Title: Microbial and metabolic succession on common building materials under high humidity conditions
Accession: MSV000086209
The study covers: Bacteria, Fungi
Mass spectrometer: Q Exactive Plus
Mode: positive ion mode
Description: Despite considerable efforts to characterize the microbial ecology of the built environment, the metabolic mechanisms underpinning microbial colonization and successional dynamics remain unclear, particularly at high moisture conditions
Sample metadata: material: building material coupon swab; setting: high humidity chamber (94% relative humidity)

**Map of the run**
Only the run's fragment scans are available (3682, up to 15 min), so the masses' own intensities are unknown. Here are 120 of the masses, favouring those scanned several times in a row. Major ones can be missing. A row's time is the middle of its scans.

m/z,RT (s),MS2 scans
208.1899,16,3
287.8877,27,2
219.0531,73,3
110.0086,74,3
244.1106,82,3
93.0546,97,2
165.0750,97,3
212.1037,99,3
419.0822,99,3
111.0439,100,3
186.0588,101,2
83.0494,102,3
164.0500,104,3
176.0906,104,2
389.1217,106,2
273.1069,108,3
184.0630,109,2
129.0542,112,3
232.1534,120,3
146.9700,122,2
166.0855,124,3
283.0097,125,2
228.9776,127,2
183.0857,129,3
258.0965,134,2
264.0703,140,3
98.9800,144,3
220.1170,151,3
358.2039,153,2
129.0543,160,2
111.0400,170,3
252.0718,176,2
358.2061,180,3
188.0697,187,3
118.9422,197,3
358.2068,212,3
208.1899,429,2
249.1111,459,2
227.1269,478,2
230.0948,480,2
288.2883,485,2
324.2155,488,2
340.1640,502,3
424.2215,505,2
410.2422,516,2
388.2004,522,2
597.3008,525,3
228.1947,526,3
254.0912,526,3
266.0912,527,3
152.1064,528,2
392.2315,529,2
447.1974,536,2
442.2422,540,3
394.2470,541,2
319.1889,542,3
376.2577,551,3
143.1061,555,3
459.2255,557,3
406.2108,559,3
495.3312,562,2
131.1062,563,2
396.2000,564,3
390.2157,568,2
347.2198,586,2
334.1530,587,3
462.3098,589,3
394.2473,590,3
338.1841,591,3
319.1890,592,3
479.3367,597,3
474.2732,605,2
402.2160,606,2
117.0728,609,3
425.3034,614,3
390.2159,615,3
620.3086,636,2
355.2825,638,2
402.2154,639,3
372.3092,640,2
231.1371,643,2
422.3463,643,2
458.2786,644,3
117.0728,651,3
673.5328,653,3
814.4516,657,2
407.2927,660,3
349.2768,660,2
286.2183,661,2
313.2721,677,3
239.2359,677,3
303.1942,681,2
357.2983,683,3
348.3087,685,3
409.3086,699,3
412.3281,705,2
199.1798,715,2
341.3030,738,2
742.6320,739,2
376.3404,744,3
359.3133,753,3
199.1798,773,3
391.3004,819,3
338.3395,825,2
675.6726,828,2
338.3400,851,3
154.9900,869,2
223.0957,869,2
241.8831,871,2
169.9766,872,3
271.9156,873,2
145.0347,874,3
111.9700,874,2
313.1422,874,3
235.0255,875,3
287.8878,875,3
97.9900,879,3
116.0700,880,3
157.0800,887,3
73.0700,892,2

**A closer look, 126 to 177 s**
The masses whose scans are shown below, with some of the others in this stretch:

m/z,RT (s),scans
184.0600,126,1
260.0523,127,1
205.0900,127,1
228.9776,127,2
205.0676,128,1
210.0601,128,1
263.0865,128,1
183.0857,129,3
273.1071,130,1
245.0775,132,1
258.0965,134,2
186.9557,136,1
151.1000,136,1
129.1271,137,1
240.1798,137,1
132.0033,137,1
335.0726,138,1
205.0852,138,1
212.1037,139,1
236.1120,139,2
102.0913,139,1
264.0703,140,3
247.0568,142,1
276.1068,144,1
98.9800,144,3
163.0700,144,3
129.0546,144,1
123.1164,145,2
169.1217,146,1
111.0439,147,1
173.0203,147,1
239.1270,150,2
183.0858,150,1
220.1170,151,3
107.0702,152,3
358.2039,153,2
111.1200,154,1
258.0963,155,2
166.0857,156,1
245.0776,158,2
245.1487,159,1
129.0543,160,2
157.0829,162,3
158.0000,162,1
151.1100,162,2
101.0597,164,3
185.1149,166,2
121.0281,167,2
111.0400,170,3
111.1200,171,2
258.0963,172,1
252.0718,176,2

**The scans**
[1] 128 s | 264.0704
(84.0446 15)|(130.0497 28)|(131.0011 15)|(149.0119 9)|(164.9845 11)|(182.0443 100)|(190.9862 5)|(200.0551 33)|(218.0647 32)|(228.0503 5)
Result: Likely formula C9H13NO8 ([M+H]+, ion C9H14NO8+).
Peaks:
m/z 84.0446 C4H6NO+
m/z 130.0497 C5H8NO3+
m/z 182.0443 C8H8NO4+
m/z 200.0551 C8H10NO5+
m/z 228.0503 C9H10NO6+

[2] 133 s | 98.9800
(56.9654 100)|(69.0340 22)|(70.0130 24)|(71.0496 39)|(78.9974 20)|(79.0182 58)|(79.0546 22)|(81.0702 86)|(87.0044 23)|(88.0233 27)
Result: No confident match or formula.

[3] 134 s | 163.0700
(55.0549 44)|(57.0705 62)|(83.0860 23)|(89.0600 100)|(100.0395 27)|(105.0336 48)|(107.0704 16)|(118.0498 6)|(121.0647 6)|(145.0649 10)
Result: Small ions: 118.0498 C4H8NO3+, 107.0704 C4H11O3+, 100.0395 C4H6NO2+, 89.0600 C4H9O2+.

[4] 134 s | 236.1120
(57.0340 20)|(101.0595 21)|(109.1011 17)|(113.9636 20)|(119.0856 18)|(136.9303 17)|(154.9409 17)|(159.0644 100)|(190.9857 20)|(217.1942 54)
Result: Tentatively triacetin, CC(=O)OCC(COC(C)=O)OC(C)=O or a related isomer (C9H14O6, [M+NH4]+).

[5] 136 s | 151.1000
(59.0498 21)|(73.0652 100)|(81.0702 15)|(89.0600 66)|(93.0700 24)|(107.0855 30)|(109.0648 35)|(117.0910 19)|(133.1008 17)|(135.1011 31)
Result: Small ions: 109.0648 C7H9O+, 107.0855 C8H11+, 93.0700 C7H9+, 81.0702 C6H9+.

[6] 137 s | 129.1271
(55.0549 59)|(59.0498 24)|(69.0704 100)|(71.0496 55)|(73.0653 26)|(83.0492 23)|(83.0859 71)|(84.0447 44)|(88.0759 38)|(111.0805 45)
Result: Precursor loses C2H6O to 83.0859, C4H8 to 73.0653. Small ions: 83.0859 C6H11+, 73.0653 C4H9O+, 71.0496 C4H7O+, 69.0704 C5H9+.

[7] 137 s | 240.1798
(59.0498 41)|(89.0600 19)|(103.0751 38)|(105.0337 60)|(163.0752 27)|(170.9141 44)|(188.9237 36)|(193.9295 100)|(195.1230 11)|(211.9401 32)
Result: Ion formula C10H26NO5+; adduct and structure open. Much of the strong signal is not assigned to this ion.

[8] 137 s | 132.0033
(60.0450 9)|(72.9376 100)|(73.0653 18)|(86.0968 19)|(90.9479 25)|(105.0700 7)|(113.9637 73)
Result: Not annotated.

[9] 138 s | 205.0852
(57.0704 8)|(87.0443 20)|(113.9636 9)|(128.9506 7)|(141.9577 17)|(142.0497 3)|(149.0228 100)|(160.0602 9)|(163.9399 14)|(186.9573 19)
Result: [M+H-H2O]+ of C12H14O4, probably Monobutyl phthalate, CCCCOC(=O)c1ccccc1C(=O)O.
Structure candidates for C12H14O4 [M+H-H2O]+, most likely first:
0.74 Monobutyl phthalate, CCCCOC(=O)c1ccccc1C(=O)O
0.26 not listed
Peaks:
m/z 57.0704 C4H9+ (piece *CCCC)
m/z 87.0443 C4H7O2+
m/z 149.0228 C8H5O3+ (piece *C(=O)c1ccccc1C(=O)O)

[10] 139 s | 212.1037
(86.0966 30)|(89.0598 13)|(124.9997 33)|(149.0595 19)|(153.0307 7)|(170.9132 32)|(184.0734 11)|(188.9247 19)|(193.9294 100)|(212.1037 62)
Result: Tentative composition C7H19NO4P+.

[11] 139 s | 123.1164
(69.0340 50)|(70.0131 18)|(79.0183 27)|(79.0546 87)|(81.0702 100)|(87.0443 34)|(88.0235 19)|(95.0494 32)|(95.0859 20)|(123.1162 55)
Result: Ion formula C9H15+; adduct and structure open. A better scan would help confirm this.
Peaks:
m/z 79.0546 C6H7+
m/z 81.0702 C6H9+
m/z 95.0859 C7H11+
m/z 123.1162 C9H15+ precursor

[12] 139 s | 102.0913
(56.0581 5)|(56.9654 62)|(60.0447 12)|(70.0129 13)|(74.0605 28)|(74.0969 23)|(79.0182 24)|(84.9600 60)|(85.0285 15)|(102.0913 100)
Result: Ion formula C5H12NO+; adduct and structure open.

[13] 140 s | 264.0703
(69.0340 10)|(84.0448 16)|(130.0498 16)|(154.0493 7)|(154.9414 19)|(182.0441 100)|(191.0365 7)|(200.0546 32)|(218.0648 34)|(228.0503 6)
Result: Likely formula C9H13NO8 ([M+H]+, ion C9H14NO8+).
Peaks:
m/z 69.0340 C4H5O+
m/z 84.0448 C4H6NO+
m/z 130.0498 C5H8NO3+
m/z 154.0493 C7H8NO3+
m/z 182.0441 C8H8NO4+
m/z 200.0546 C8H10NO5+
m/z 218.0648 C8H12NO6+
m/z 228.0503 C9H10NO6+

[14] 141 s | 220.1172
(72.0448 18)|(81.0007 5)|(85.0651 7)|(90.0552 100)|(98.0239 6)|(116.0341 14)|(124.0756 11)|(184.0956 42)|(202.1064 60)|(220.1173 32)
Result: [M+H]+, C9H17NO5, CC(C)(CO)C(O)C(=O)NCCC(=O)O, pantothenic acid [level 2] Isomers are not excluded.
Peaks:
m/z 72.0448 C3H6NO+
m/z 85.0651 C5H9O+
m/z 90.0552 C3H8NO2+
m/z 98.0239 C4H4NO2+
m/z 116.0341 C4H6NO3+ (piece *C(=O)NCCC(=O)O)
m/z 124.0756 C7H10NO+
m/z 202.1064 C9H16NO4+
m/z 220.1173 C9H18NO5+ precursor

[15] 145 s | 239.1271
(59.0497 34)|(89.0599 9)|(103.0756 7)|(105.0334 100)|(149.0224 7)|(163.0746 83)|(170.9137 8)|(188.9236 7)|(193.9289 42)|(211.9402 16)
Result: Likely formula C13H18O4 ([M+H]+, ion C13H19O4+).
Structure candidates for C13H18O4 [M+H]+, most likely first:
0.14 2-[2-(2-methoxyethoxy)ethoxy]-1-phenylethanone, COCCOCCOCC(=O)c1ccccc1
0.09 1-(2-hydroxypropoxy)propan-2-yl benzoate, CC(O)COCC(C)OC(=O)c1ccccc1
0.77 not listed
Peaks:
m/z 59.0497 C3H7O+
m/z 89.0599 C4H9O2+
m/z 103.0756 C5H11O2+
m/z 105.0334 C7H5O+
m/z 163.0746 C10H11O2+

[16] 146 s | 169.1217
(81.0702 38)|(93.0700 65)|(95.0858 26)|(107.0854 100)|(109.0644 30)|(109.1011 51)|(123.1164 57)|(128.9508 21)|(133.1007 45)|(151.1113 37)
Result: Likely formula C10H16O2 ([M+H]+, ion C10H17O2+).
Peaks:
m/z 81.0702 C6H9+
m/z 93.0700 C7H9+
m/z 95.0858 C7H11+
m/z 107.0854 C8H11+
m/z 109.0644 C7H9O+
m/z 109.1011 C8H13+
m/z 123.1164 C9H15+
m/z 133.1007 C10H13+
m/z 151.1113 C10H15O+

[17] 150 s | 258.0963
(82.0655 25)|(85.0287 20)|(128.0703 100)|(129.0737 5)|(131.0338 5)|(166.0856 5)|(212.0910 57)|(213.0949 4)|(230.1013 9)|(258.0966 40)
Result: Likely formula C11H15NO6 ([M+H]+, ion C11H16NO6+).
Structure candidates for C11H15NO6 [M+H]+, most likely first:
0.44 2-(2,7-dioxoazepan-1-yl)pentanedioic acid, O=C(O)CCC(C(=O)O)N1C(=O)CCCCC1=O
0.08 2-(4-methyl-2,6-dioxopiperidin-1-yl)pentanedioic acid, CC1CC(=O)N(C(CCC(=O)O)C(=O)O)C(=O)C1
0.48 not listed
Peaks:
m/z 82.0655 C5H8N+
m/z 85.0287 C4H5O2+
m/z 128.0703 C6H10NO2+
m/z 131.0338 C5H7O4+
m/z 166.0856 C9H12NO2+
m/z 212.0910 C10H14NO4+
m/z 230.1013 C10H16NO5+
m/z 258.0966 C11H16NO6+ precursor

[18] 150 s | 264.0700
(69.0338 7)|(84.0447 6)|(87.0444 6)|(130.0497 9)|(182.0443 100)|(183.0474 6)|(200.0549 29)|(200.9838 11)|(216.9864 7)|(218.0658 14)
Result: Likely formula C9H13NO8 ([M+H]+, ion C9H14NO8+). Class: Carboxylic acids and derivatives.
Peaks:
m/z 69.0338 C4H5O+
m/z 84.0447 C4H6NO+
m/z 87.0444 C4H7O2+
m/z 130.0497 C5H8NO3+
m/z 182.0443 C8H8NO4+
m/z 200.0549 C8H10NO5+
m/z 218.0658 C8H12NO6+

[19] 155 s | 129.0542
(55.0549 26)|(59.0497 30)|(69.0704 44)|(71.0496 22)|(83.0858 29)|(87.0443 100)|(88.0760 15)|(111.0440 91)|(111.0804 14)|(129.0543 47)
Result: Ion formula C6H9O3+; adduct and structure open.
Peaks:
m/z 55.0549 C4H7+
m/z 59.0497 C3H7O+
m/z 71.0496 C4H7O+
m/z 87.0443 C4H7O2+
m/z 111.0440 C6H7O2+
m/z 129.0543 C6H9O3+ precursor

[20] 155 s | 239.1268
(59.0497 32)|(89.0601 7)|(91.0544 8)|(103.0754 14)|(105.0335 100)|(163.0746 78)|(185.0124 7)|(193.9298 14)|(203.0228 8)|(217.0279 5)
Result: Likely formula C13H18O4 ([M+H]+, ion C13H19O4+).
Structure candidates for C13H18O4 [M+H]+, most likely first:
0.14 2-[2-(2-methoxyethoxy)ethoxy]-1-phenylethanone, COCCOCCOCC(=O)c1ccccc1
0.09 1-(2-hydroxypropoxy)propan-2-yl benzoate, CC(O)COCC(C)OC(=O)c1ccccc1
0.77 not listed
Peaks:
m/z 59.0497 C3H7O+
m/z 89.0601 C4H9O2+
m/z 91.0544 C7H7+
m/z 103.0754 C5H11O2+
m/z 105.0335 C7H5O+
m/z 163.0746 C10H11O2+

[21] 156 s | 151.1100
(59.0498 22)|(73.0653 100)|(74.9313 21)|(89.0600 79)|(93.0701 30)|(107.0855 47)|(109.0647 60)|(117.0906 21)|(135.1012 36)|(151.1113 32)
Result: Ion formula C10H15O+; adduct and structure open.
Peaks:
m/z 59.0498 C3H7O+
m/z 73.0653 C4H9O+
m/z 93.0701 C7H9+
m/z 107.0855 C8H11+
m/z 109.0647 C7H9O+
m/z 151.1113 C10H15O+ precursor

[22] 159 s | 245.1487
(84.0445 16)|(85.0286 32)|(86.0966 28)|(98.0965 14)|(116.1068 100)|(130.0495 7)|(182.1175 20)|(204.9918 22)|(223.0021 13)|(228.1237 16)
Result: Likely formula C11H20N2O4 ([M+H]+, ion C11H21N2O4+).
Structure candidates for C11H20N2O4 [M+H]+, most likely first:
0.10 CC(C)CC(C=O)NC(=O)CCC(N)C(=O)O
0.90 not listed
Peaks:
m/z 84.0445 C4H6NO+
m/z 85.0286 C4H5O2+
m/z 86.0966 C5H12N+
m/z 98.0965 C6H12N+
m/z 116.1068 C6H14NO+
m/z 130.0495 C5H8NO3+
m/z 182.1175 C10H16NO2+
m/z 228.1237 C11H18NO4+

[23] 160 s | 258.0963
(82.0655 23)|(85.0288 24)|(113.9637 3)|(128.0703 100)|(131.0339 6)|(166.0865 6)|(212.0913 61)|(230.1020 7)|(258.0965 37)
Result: Likely formula C11H15NO6 ([M+H]+, ion C11H16NO6+).
Structure candidates for C11H15NO6 [M+H]+, most likely first:
0.44 2-(2,7-dioxoazepan-1-yl)pentanedioic acid, O=C(O)CCC(C(=O)O)N1C(=O)CCCCC1=O
0.08 2-(4-methyl-2,6-dioxopiperidin-1-yl)pentanedioic acid, CC1CC(=O)N(C(CCC(=O)O)C(=O)O)C(=O)C1
0.48 not listed
Peaks:
m/z 82.0655 C5H8N+
m/z 85.0288 C4H5O2+
m/z 128.0703 C6H10NO2+
m/z 131.0339 C5H7O4+
m/z 166.0865 C9H12NO2+
m/z 212.0913 C10H14NO4+
m/z 230.1020 C10H16NO5+
m/z 258.0965 C11H16NO6+ precursor

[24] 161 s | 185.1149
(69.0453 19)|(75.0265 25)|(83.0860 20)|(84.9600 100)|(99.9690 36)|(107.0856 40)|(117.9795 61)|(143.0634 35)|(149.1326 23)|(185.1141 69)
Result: No confident match or formula.

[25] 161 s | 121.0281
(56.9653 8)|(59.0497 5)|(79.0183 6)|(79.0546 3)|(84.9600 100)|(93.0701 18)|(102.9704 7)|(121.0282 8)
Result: Probably not a sample metabolite as such: calcium adduct ion, CaCH9N2O2+.

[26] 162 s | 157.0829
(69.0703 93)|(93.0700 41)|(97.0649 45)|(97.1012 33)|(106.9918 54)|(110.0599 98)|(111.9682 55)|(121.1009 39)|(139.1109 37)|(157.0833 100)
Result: Ion formula C6H14NaO3+; adduct and structure open. Another ion of the same compound would help confirm this. Much of the strong signal is not assigned to this ion.

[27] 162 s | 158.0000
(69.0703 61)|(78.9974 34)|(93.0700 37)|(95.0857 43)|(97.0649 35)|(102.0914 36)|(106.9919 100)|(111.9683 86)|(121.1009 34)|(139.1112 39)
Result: Unassigned.

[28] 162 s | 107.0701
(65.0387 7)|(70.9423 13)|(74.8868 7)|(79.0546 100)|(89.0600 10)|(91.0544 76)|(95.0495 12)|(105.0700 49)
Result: Ion formula C4H11O3+; adduct and structure open. A better scan would help confirm this. Much of the strong signal is not assigned to this ion.

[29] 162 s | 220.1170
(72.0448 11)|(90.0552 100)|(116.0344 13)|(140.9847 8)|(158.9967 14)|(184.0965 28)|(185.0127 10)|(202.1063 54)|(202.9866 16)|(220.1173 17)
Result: [M+H]+ of C9H17NO5, probably pantothenic acid, CC(C)(CO)C(O)C(=O)NCCC(=O)O.
Structure candidates for C9H17NO5 [M+H]+, most likely first:
0.86 pantothenic acid, CC(C)(CO)C(O)C(=O)NCCC(=O)O
0.14 not listed
Peaks:
m/z 72.0448 C3H6NO+
m/z 90.0552 C3H8NO2+
m/z 116.0344 C4H6NO3+ (piece *C(=O)NCCC(=O)O)
m/z 184.0965 C9H14NO3+
m/z 202.1063 C9H16NO4+
m/z 220.1173 C9H18NO5+ precursor

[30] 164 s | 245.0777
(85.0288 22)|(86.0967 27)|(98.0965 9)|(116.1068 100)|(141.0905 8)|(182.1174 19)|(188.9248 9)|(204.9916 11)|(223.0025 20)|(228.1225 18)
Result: Small ions: 116.1068 C6H14NO+, 86.0967 C5H12N+, 85.0288 C4H5O2+.

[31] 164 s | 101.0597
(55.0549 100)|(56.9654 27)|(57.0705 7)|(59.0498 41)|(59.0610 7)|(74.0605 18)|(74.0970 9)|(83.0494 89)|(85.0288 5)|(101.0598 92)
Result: Likely formula C5H8O2 ([M+H]+, ion C5H9O2+).
Structure candidates for C5H8O2 [M+H]+, most likely first:
0.35 Acetylacetone, CC(=O)CC(C)=O
0.10 4-Oxopentanal, CC(=O)CCC=O
0.09 Glutaraldehyde, O=CCCCC=O
0.46 not listed
Peaks:
m/z 55.0549 C4H7+
m/z 57.0705 C4H9+
m/z 59.0498 C3H7O+
m/z 83.0494 C5H7O+
m/z 85.0288 C4H5O2+
m/z 101.0598 C5H9O2+ precursor

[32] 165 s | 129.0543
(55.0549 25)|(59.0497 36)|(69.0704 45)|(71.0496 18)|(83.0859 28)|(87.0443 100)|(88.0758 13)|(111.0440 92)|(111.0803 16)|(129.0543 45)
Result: Likely formula C6H8O3 ([M+H]+, ion C6H9O3+).
Peaks:
m/z 55.0549 C4H7+
m/z 59.0497 C3H7O+
m/z 71.0496 C4H7O+
m/z 87.0443 C4H7O2+
m/z 111.0440 C6H7O2+
m/z 129.0543 C6H9O3+ precursor

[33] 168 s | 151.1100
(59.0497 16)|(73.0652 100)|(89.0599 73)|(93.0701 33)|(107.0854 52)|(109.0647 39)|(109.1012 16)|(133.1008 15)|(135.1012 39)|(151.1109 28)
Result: Ion formula C10H15O+; adduct and structure open.
Peaks:
m/z 59.0497 C3H7O+
m/z 73.0652 C4H9O+
m/z 93.0701 C7H9+
m/z 107.0854 C8H11+
m/z 109.0647 C7H9O+
m/z 109.1012 C8H13+
m/z 133.1008 C10H13+
m/z 151.1109 C10H15O+ precursor

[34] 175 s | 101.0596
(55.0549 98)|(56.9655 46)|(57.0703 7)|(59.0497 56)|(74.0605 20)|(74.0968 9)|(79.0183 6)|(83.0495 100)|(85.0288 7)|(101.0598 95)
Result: Likely formula C5H8O2 ([M+H]+, ion C5H9O2+).
Structure candidates for C5H8O2 [M+H]+, most likely first:
0.35 Acetylacetone, CC(=O)CC(C)=O
0.10 4-Oxopentanal, CC(=O)CCC=O
0.09 Glutaraldehyde, O=CCCCC=O
0.46 not listed
Peaks:
m/z 55.0549 C4H7+
m/z 57.0703 C4H9+
m/z 59.0497 C3H7O+
m/z 83.0495 C5H7O+
m/z 85.0288 C4H5O2+
m/z 101.0598 C5H9O2+ precursor

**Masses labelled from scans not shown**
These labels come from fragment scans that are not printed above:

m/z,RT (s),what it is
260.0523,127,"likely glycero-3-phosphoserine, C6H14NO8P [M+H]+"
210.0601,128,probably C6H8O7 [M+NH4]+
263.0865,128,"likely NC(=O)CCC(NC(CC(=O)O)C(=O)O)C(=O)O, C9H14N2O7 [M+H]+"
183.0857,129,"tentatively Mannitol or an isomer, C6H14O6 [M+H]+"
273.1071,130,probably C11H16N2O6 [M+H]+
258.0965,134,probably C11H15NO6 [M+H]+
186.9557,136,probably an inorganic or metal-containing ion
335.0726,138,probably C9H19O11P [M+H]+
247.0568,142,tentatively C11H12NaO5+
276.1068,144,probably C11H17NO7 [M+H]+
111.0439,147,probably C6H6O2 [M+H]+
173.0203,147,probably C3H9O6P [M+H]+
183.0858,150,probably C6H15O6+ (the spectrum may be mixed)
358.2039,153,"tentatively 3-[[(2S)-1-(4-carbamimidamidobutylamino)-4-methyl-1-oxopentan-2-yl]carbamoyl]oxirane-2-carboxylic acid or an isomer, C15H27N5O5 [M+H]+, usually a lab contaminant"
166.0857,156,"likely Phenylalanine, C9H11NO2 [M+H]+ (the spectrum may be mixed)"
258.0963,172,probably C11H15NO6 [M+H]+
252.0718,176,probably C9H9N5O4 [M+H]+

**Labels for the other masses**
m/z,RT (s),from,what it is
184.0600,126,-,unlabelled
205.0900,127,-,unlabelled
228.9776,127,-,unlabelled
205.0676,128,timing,probably [M+Na]+ of the molecule that gives 183.0857 (tentatively Mannitol or an isomer)
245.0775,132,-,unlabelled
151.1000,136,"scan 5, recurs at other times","unlabelled (perhaps background, or a peak's tail)"
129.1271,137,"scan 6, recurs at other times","unlabelled (perhaps background, or a peak's tail)"
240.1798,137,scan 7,probably C10H26NO5+ (the spectrum may be mixed)
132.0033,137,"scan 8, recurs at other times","unlabelled (perhaps background, or a peak's tail)"
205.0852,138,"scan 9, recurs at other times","likely Monobutyl phthalate, C12H14O4 [M+H-H2O]+, usually a lab contaminant (perhaps background, or a peak's tail)"
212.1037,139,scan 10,tentatively C7H19NO4P+
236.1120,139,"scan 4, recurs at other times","tentatively triacetin or an isomer, C9H14O6 [M+NH4]+ (perhaps background, or a peak's tail)"
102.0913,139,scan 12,probably C5H12NO+
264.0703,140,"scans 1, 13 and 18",probably C9H13NO8 [M+H]+
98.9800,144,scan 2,unlabelled
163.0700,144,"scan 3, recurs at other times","unlabelled (perhaps background, or a peak's tail)"
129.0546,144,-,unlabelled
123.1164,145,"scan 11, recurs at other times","probably C9H15+ (perhaps background, or a peak's tail)"
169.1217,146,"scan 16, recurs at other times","probably C10H16O2 [M+H]+ (perhaps background, or a peak's tail)"
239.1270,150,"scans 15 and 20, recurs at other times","probably C13H18O4 [M+H]+ (perhaps background, or a peak's tail)"
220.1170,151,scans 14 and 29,"putatively pantothenic acid, C9H17NO5 [M+H]+"
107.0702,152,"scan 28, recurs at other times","probably C4H11O3+ (the spectrum may be mixed) (perhaps background, or a peak's tail)"
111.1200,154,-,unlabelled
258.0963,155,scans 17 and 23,probably C11H15NO6 [M+H]+
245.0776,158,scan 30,unlabelled
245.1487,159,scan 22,probably C11H20N2O4 [M+H]+
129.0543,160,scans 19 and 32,probably C6H8O3 [M+H]+
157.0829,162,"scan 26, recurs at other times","probably C6H14NaO3+ (the spectrum may be mixed) (perhaps background, or a peak's tail)"
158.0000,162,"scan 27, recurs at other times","unlabelled (perhaps background, or a peak's tail)"
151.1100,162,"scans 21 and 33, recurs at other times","C10H15O+ (perhaps background, or a peak's tail)"
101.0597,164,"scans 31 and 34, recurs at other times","probably C5H8O2 [M+H]+ (perhaps background, or a peak's tail)"
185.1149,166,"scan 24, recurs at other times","unlabelled (perhaps background, or a peak's tail)"
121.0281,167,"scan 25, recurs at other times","probably a calcium adduct ion (perhaps background, or a peak's tail)"
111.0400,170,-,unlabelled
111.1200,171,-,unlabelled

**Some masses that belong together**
- At 129 s, 2 masses probably come from one molecule, tentatively Mannitol or an isomer (C6H14O6): 183.0857 [M+H]+ and 205.0676 [M+Na]+.